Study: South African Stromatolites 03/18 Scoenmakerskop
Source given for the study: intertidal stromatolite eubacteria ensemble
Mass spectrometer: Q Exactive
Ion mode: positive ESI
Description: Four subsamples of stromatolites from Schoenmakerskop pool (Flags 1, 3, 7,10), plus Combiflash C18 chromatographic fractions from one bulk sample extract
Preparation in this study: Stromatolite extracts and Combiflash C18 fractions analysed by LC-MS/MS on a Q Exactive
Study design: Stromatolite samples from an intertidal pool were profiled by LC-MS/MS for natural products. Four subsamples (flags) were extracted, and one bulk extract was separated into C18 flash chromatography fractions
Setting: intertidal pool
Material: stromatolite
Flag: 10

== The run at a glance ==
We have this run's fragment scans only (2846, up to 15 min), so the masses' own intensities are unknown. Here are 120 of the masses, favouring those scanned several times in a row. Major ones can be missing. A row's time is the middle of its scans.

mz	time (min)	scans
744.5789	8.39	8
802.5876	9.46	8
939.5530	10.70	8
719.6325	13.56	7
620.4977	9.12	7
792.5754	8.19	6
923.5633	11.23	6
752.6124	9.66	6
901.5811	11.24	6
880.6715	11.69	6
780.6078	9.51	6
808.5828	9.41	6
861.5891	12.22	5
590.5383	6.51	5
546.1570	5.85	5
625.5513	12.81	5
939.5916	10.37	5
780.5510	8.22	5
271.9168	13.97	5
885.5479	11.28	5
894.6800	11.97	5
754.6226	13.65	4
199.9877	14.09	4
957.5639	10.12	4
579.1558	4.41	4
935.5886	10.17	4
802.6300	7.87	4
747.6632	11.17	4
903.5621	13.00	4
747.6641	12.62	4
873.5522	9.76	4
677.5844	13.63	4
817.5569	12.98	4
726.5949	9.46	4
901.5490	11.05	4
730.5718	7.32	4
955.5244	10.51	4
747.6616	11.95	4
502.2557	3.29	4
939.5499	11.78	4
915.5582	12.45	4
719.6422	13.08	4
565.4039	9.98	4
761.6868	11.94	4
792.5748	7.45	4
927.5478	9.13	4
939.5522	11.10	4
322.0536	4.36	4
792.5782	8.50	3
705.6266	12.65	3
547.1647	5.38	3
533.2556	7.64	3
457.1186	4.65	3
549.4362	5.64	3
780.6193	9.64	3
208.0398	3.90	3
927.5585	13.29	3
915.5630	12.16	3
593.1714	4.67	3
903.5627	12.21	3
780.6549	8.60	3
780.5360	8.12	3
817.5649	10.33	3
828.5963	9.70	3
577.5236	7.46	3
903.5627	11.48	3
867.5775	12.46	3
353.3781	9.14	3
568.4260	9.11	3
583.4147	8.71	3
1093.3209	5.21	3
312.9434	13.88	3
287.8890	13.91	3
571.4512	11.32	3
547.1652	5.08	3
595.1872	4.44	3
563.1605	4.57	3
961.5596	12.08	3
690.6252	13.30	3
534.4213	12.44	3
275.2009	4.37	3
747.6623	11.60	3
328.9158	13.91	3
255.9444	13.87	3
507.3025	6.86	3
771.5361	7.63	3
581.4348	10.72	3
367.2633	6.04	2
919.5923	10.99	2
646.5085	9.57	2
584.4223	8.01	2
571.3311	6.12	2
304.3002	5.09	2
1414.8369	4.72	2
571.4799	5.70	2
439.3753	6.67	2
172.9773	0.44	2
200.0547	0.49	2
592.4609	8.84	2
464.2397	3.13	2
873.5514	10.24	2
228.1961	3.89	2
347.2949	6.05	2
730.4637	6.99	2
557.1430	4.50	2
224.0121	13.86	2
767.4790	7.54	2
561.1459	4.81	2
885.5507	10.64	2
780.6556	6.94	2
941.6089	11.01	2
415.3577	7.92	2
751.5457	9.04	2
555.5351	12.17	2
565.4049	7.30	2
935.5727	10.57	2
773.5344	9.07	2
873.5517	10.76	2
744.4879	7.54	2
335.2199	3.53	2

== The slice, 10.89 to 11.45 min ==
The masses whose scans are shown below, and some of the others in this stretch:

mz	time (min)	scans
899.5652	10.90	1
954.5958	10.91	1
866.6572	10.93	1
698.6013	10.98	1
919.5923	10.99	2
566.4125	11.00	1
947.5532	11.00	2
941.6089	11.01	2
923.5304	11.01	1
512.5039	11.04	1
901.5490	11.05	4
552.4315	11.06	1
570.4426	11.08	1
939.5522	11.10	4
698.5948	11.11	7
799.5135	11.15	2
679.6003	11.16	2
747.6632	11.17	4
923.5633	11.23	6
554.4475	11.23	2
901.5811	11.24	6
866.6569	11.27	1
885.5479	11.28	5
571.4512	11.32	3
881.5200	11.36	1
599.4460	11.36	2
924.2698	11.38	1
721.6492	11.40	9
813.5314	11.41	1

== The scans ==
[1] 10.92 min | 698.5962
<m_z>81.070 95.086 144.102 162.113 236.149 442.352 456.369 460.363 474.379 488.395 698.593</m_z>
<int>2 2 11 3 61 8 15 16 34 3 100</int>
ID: Lipid: DGTS 31:0 (C41H79NO7, [M+H]+).
Peaks:
- 144.102 C7H14NO2+
- 162.113 C7H16NO3+
- 236.149 C10H22NO5+
- 442.352 C25H48NO5+
- 456.369 C26H50NO5+
- 460.363 C25H50NO6+
- 474.379 C26H52NO6+
- 488.395 C27H54NO6+
- 698.593 C41H80NO7+ precursor

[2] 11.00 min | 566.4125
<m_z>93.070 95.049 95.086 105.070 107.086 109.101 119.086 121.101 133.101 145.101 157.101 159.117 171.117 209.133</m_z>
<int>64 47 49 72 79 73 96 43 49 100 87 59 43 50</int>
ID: Low-mass fragments fit 171.117 C13H15+, 159.117 C12H15+, 157.101 C12H13+, 145.101 C11H13+, 133.101 C10H13+, 121.101 C9H13+, 119.086 C9H11+, 109.101 C8H13+, 107.086 C8H11+, 105.070 C8H9+, 95.086 C7H11+, 95.049 C6H7O+, 93.070 C7H9+. Formula candidates: C36H57NO2P+, score 0.10. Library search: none.

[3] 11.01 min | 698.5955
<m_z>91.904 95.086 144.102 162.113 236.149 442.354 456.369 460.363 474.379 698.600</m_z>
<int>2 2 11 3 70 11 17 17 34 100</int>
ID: DGTS or DGTA betaine lipid; DGTS 31:0; C41H79NO7; [M+H]+. Sum composition; the individual chains are not resolved.
Peaks:
- 144.102 C7H14NO2+
- 162.113 C7H16NO3+
- 236.149 C10H22NO5+
- 442.354 C25H48NO5+
- 456.369 C26H50NO5+
- 460.363 C25H50NO6+
- 474.379 C26H52NO6+
- 698.600 C41H80NO7+ precursor

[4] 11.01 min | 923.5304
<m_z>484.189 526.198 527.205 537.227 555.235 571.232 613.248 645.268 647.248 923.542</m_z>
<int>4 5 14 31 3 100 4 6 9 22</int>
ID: Tentative composition C55H72N4NaO7+. This ion alone may not settle the call. Estimated probability 0.57.
Peaks:
- 645.268 C36H38N4NaO6+

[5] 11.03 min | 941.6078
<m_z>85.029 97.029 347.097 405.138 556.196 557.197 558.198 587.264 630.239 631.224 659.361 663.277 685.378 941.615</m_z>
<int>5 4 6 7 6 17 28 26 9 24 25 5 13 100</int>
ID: Low-mass fragments fit 97.029 C5H5O2+, 85.029 C4H5O2+. Formula: undetermined. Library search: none.

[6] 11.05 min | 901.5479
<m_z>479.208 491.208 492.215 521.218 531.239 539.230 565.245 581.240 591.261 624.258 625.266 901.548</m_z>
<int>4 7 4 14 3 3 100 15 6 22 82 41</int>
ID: C55H73N4O7+; most likely C55H72N4O7 as [M+H]+. No structure assigned. This scan alone may not settle the call. Estimated probability 0.73.
Peaks:
- 521.218 C31H29N4O4+
- 565.245 C33H33N4O5+
- 581.240 C33H33N4O6+
- 591.261 C35H35N4O5+
- 624.258 C35H36N4O7+•
- 625.266 C35H37N4O7+
- 901.548 C55H73N4O7+ precursor
Possible structures for C55H72N4O7 [M+H]+ (probability):
- C=Cc1c(C)c2cc3nc(c4c5[nH]c(cc6nc(cc1[nH]2)C(C=O)=C6CC)c(C)c5C(=O)C4(O)C(=O)OC)C(CCC(=O)OCC=C(C)CCCC(C)CCCC(C)CCCC(C)C)C3C (0.25)
- not listed (0.75)

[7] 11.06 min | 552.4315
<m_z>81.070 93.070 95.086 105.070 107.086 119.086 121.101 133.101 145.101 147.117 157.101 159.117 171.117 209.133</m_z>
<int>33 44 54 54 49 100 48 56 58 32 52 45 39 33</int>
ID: Low-mass fragments fit 171.117 C13H15+, 159.117 C12H15+, 157.101 C12H13+, 147.117 C11H15+, 145.101 C11H13+, 133.101 C10H13+, 121.101 C9H13+, 119.086 C9H11+, 107.086 C8H11+, 105.070 C8H9+, 95.086 C7H11+, 93.070 C7H9+, 81.070 C6H9+. Formula candidates: C38H54N3+, score 0.09. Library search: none.

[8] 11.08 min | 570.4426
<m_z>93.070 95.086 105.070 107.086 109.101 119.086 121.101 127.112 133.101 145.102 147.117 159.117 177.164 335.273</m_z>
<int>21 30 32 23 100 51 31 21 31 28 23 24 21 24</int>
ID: Low-mass fragments fit 159.117 C12H15+, 147.117 C11H15+, 145.102 C11H13+, 133.101 C10H13+, 127.112 C8H15O+, 121.101 C9H13+, 119.086 C9H11+, 109.101 C8H13+, 107.086 C8H11+, 105.070 C8H9+, 95.086 C7H11+, 93.070 C7H9+. Formula candidates: C38H56N3O+, score 0.34. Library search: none.

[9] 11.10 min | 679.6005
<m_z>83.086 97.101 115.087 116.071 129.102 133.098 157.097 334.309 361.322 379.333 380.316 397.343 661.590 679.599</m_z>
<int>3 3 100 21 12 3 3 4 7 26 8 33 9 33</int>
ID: C41H79N2O5+; most likely C41H78N2O5 as [M+H]+. No structure assigned. Estimated probability 0.97. Class: Carboxylic acids and derivatives.
Peaks:
- 115.087 C5H11N2O+
- 116.071 C5H10NO2+
- 129.102 C6H13N2O+
- 361.322 C23H41N2O+
- 379.333 C23H43N2O2+
- 380.316 C23H42NO3+
- 397.343 C23H45N2O3+
- 661.590 C41H77N2O4+
- 679.599 C41H79N2O5+ precursor
Possible structures for C41H78N2O5 [M+H]+ (probability):
- CCCCCCCCC=CCCCCCCCC(=O)OC(CCCCCCCCCCCCCCC)CC(=O)NC(CCCN)C(=O)O (in silico) (0.10)
- CCCCCCCCC=CCCCCCCCC(=O)OC(CCCCCCCCC)CCCCCCCC(=O)NC(CCCN)C(=O)O (0.10)
- not listed (0.80)

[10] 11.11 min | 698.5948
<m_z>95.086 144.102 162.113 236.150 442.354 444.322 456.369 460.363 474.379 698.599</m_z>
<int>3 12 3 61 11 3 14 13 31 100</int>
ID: Fragments are those of a DGTS or DGTA betaine lipid. Mass fits DGTS 31:0, C41H79NO7, as [M+H]+.
Peaks:
- 95.086 C7H11+
- 144.102 C7H14NO2+
- 162.113 C7H16NO3+
- 236.150 C10H22NO5+
- 442.354 C25H48NO5+
- 456.369 C26H50NO5+
- 460.363 C25H50NO6+
- 474.379 C26H52NO6+
- 698.599 C41H80NO7+ precursor

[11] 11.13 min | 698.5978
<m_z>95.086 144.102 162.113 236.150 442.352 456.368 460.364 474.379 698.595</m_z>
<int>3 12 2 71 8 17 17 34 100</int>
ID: Tentative composition C41H80NO7+.
Peaks:
- 144.102 C7H14NO2+
- 236.150 C10H22NO5+
- 442.352 C25H48NO5+
- 456.368 C26H50NO5+
- 460.364 C25H50NO6+
- 474.379 C26H52NO6+
- 698.595 C41H80NO7+ precursor

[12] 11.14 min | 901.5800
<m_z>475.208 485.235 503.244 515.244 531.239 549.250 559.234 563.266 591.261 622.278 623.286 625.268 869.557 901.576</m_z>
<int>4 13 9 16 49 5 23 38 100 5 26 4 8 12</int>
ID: C56H77N4O6+; most likely C56H76N4O6 as [M+H]+. No structure assigned. Estimated probability 0.94. Class: Tetrapyrroles and derivatives.
Peaks:
- 531.239 C33H31N4O3+
- 549.250 C33H33N4O4+
- 559.234 C34H31N4O4+
- 563.266 C34H35N4O4+
- 591.261 C35H35N4O5+
- 623.286 C36H39N4O6+
- 869.557 C55H73N4O5+
- 901.576 C56H77N4O6+ precursor

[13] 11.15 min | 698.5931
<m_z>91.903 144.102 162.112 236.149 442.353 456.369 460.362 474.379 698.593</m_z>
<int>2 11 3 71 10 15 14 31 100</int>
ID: [M+H]+ of DGTS 31:0, C41H79NO7 (rule-based lipid annotation).
Peaks:
- 144.102 C7H14NO2+
- 162.112 C7H16NO3+
- 236.149 C10H22NO5+
- 442.353 C25H48NO5+
- 456.369 C26H50NO5+
- 460.362 C25H50NO6+
- 474.379 C26H52NO6+
- 698.593 C41H80NO7+ precursor

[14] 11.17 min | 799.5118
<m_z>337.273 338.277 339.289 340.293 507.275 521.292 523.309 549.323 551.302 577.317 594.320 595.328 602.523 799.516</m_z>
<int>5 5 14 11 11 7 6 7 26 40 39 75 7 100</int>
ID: Formula: undetermined. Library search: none.

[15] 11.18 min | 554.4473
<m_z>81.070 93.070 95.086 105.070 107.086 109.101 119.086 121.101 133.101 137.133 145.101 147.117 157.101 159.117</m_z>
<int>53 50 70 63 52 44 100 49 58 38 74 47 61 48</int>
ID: Low-mass fragments fit 159.117 C12H15+, 157.101 C12H13+, 147.117 C11H15+, 145.101 C11H13+, 137.133 C10H17+, 133.101 C10H13+, 121.101 C9H13+, 119.086 C9H11+, 109.101 C8H13+, 107.086 C8H11+, 105.070 C8H9+, 95.086 C7H11+, 93.070 C7H9+, 81.070 C6H9+. Formula candidates: C38H56N3+, score 0.13. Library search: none.

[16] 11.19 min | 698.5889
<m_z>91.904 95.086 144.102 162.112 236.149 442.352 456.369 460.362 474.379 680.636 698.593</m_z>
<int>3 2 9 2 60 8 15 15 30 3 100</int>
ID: Tentative composition C41H80NO7+.
Peaks:
- 95.086 C7H11+
- 144.102 C7H14NO2+
- 236.149 C10H22NO5+
- 442.352 C25H48NO5+
- 456.369 C26H50NO5+
- 474.379 C26H52NO6+
- 698.593 C41H80NO7+ precursor

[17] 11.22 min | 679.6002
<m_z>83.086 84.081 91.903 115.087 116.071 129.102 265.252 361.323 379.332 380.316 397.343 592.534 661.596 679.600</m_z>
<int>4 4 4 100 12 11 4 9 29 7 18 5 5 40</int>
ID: C41H79N2O5+; most likely C41H78N2O5 as [M+H]+. No structure assigned. Estimated probability 0.97. Class: Carboxylic acids and derivatives.
Peaks:
- 83.086 C6H11+
- 115.087 C5H11N2O+
- 116.071 C5H10NO2+
- 129.102 C6H13N2O+
- 361.323 C23H41N2O+
- 379.332 C23H43N2O2+
- 380.316 C23H42NO3+
- 397.343 C23H45N2O3+
- 679.600 C41H79N2O5+ precursor
Possible structures for C41H78N2O5 [M+H]+ (probability):
- CCCCCCCCC=CCCCCCCCC(=O)OC(CCCCCCCCCCCCCCC)CC(=O)NC(CCCN)C(=O)O (in silico) (0.10)
- CCCCCCCCC=CCCCCCCCC(=O)OC(CCCCCCCCC)CCCCCCCC(=O)NC(CCCN)C(=O)O (0.10)
- not listed (0.80)

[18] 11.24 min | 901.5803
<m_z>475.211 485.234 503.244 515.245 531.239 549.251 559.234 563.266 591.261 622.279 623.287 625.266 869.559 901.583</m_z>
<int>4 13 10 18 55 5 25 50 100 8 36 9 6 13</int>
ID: C56H77N4O6+; most likely C56H76N4O6 as [M+H]+. No structure assigned. Estimated probability 0.94. Class: Tetrapyrroles and derivatives.
Peaks:
- 475.211 C29H31O6+
- 531.239 C33H31N4O3+
- 549.251 C33H33N4O4+
- 559.234 C34H31N4O4+
- 563.266 C34H35N4O4+
- 591.261 C35H35N4O5+
- 623.287 C36H39N4O6+
- 869.559 C55H73N4O5+
- 901.583 C56H77N4O6+ precursor

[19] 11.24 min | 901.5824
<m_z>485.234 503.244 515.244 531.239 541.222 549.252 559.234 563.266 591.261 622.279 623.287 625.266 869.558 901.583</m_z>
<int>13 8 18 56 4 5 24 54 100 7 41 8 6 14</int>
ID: C56H77N4O6+; most likely C56H76N4O6 as [M+H]+. No structure assigned. Estimated probability 0.94. Class: Tetrapyrroles and derivatives.
Peaks:
- 531.239 C33H31N4O3+
- 559.234 C34H31N4O4+
- 563.266 C34H35N4O4+
- 591.261 C35H35N4O5+
- 623.287 C36H39N4O6+
- 869.558 C55H73N4O5+
- 901.583 C56H77N4O6+ precursor

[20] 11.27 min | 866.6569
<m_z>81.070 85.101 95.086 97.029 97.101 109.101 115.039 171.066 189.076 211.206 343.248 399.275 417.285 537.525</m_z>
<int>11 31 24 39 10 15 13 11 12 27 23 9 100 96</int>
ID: C46H92NO13+; most likely C46H88O13 as [M+NH4]+. No structure assigned. Estimated probability 0.79. Class: Glycerolipids.
Peaks:
- 81.070 C6H9+
- 85.101 C6H13+
- 95.086 C7H11+
- 97.029 C5H5O2+
- 97.101 C7H13+
- 109.101 C8H13+
- 115.039 C5H7O3+
- 171.066 C8H11O4+
- 189.076 C8H13O5+
- 211.206 C14H27O+
- 343.248 C19H35O5+
- 399.275 C22H39O6+
- 417.285 C22H41O7+
- 537.525 C35H69O3+

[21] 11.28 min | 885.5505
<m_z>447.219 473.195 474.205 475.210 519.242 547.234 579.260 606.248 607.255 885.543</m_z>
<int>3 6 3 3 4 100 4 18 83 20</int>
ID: C55H73N4O6+; most likely C55H72N4O6 as [M+H]+. No structure assigned. Estimated probability 0.84. Class: Tetrapyrroles and derivatives.
Peaks:
- 473.195 C29H29O6+
- 547.234 C33H31N4O4+
- 606.248 C35H34N4O6+•
- 607.255 C35H35N4O6+
- 885.543 C55H73N4O6+ precursor
Possible structures for C55H72N4O6 [M+H]+ (probability):
- Pheophytin-b, C=Cc1c(C)c2cc3nc(c4c5[nH]c(cc6nc(cc1[nH]2)C(C=O)=C6CC)c(C)c5C(=O)C4C(=O)OC)C(CCC(=O)OCC=C(C)CCCC(C)CCCC(C)CCCC(C)C)C3C (0.58)
- not listed (0.42)

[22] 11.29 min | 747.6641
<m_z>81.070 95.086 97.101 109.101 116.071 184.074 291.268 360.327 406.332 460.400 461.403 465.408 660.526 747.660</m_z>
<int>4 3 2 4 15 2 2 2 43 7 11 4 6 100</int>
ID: Low-mass fragments fit 116.071 C5H10NO2+, 109.101 C8H13+, 97.101 C7H13+, 95.086 C7H11+, 81.070 C6H9+. Formula: undetermined. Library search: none.

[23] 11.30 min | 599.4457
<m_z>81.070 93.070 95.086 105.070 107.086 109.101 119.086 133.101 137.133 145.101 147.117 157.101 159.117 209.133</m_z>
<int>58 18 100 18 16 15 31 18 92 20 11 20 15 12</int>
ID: Tentative composition C41H59O3+. This ion alone may not settle the call. Estimated probability 0.75.
Peaks:
- 81.070 C6H9+
- 93.070 C7H9+
- 95.086 C7H11+
- 105.070 C8H9+
- 107.086 C8H11+
- 109.101 C8H13+
- 119.086 C9H11+
- 133.101 C10H13+
- 137.133 C10H17+
- 145.101 C11H13+
- 147.117 C11H15+
- 157.101 C12H13+
- 159.117 C12H15+
- 209.133 C16H17+

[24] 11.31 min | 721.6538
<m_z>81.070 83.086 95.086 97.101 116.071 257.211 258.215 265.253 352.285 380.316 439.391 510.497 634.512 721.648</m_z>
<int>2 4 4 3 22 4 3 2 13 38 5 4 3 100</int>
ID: Low-mass fragments fit 116.071 C5H10NO2+, 97.101 C7H13+, 95.086 C7H11+, 83.086 C6H11+, 81.070 C6H9+. Formula: undetermined. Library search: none.

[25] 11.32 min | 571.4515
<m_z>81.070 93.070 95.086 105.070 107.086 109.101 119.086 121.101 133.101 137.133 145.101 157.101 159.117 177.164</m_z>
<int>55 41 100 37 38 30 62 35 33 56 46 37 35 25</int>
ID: C40H59O2+; most likely C40H58O2 as [M+H]+. No structure assigned. Estimated probability 0.81. Class: Prenol lipids.
Peaks:
- 81.070 C6H9+
- 93.070 C7H9+
- 95.086 C7H11+
- 105.070 C8H9+
- 107.086 C8H11+
- 109.101 C8H13+
- 119.086 C9H11+
- 121.101 C9H13+
- 133.101 C10H13+
- 137.133 C10H17+
- 145.101 C11H13+
- 157.101 C12H13+
- 159.117 C12H15+
- 177.164 C13H21+

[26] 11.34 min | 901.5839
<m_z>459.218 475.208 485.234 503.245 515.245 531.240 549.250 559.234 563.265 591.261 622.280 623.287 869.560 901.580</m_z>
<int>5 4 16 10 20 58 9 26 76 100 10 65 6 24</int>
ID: C56H77N4O6+; most likely C56H76N4O6 as [M+H]+. No structure assigned. Estimated probability 0.94. Class: Tetrapyrroles and derivatives.
Peaks:
- 475.208 C36H27O+
- 531.240 C33H31N4O3+
- 549.250 C33H33N4O4+
- 559.234 C34H31N4O4+
- 563.265 C34H35N4O4+
- 591.261 C35H35N4O5+
- 623.287 C36H39N4O6+
- 869.560 C55H73N4O5+
- 901.580 C56H77N4O6+ precursor

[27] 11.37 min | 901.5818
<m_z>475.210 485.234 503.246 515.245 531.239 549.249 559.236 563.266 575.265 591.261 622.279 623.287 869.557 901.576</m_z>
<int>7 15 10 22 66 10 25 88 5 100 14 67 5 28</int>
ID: C56H77N4O6+; most likely C56H76N4O6 as [M+H]+. No structure assigned. Estimated probability 0.94. Class: Tetrapyrroles and derivatives.
Peaks:
- 503.246 C32H31N4O2+
- 531.239 C33H31N4O3+
- 549.249 C33H33N4O4+
- 559.236 C34H31N4O4+
- 563.266 C34H35N4O4+
- 575.265 C35H35N4O4+
- 591.261 C35H35N4O5+
- 622.279 C36H38N4O6+•
- 623.287 C36H39N4O6+
- 869.557 C55H73N4O5+
- 901.576 C56H77N4O6+ precursor

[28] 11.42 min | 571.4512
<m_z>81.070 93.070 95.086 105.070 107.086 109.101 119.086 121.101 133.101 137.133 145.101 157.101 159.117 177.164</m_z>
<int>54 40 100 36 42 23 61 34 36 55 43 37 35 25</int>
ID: Tentative composition C40H59O2+. Estimated probability 0.81. Class: Prenol lipids.
Peaks:
- 81.070 C6H9+
- 93.070 C7H9+
- 95.086 C7H11+
- 105.070 C8H9+
- 107.086 C8H11+
- 109.101 C8H13+
- 119.086 C9H11+
- 121.101 C9H13+
- 133.101 C10H13+
- 137.133 C10H17+
- 145.101 C11H13+
- 157.101 C12H13+
- 159.117 C12H15+
- 177.164 C13H21+

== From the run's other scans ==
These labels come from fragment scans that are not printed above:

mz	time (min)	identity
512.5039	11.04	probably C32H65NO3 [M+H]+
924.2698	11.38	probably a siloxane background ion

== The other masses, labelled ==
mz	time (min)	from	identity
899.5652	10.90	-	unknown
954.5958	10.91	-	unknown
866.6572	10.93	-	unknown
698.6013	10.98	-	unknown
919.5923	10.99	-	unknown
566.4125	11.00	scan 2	unknown
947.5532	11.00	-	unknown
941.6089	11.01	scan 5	unknown
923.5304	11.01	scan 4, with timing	probably [M+Na]+ of the molecule that gives 901.5490 (C55H72N4O7)
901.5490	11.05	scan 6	probably C55H72N4O7 [M+H]+
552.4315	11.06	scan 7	unknown
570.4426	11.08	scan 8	unknown
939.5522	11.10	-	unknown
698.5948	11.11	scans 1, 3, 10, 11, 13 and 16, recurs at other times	DGTS 31:0, C41H79NO7 [M+H]+ (perhaps background, or a peak's tail)
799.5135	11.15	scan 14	unknown
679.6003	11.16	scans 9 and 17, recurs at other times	probably C41H78N2O5 [M+H]+ (perhaps background, or a peak's tail)
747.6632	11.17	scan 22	unknown
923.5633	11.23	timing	probably [M+Na]+ of the molecule that gives 901.5811 (C56H76N4O6)
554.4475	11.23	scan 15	unknown
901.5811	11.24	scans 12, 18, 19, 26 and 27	probably C56H76N4O6 [M+H]+
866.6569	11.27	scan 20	probably C46H88O13 [M+NH4]+
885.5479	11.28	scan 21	probably C55H72N4O6 [M+H]+
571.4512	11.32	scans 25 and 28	probably C40H58O2 [M+H]+
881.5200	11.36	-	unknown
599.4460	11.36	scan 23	tentatively C41H59O3+
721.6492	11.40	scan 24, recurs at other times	unknown (perhaps background, or a peak's tail)
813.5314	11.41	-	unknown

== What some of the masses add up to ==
- At 11.05 min, 2 masses probably come from one molecule, C55H72N4O7: 901.5490 [M+H]+ and 923.5304 [M+Na]+.
- At 11.24 min, 2 masses probably come from one molecule, C56H76N4O6: 901.5811 [M+H]+ and 923.5633 [M+Na]+.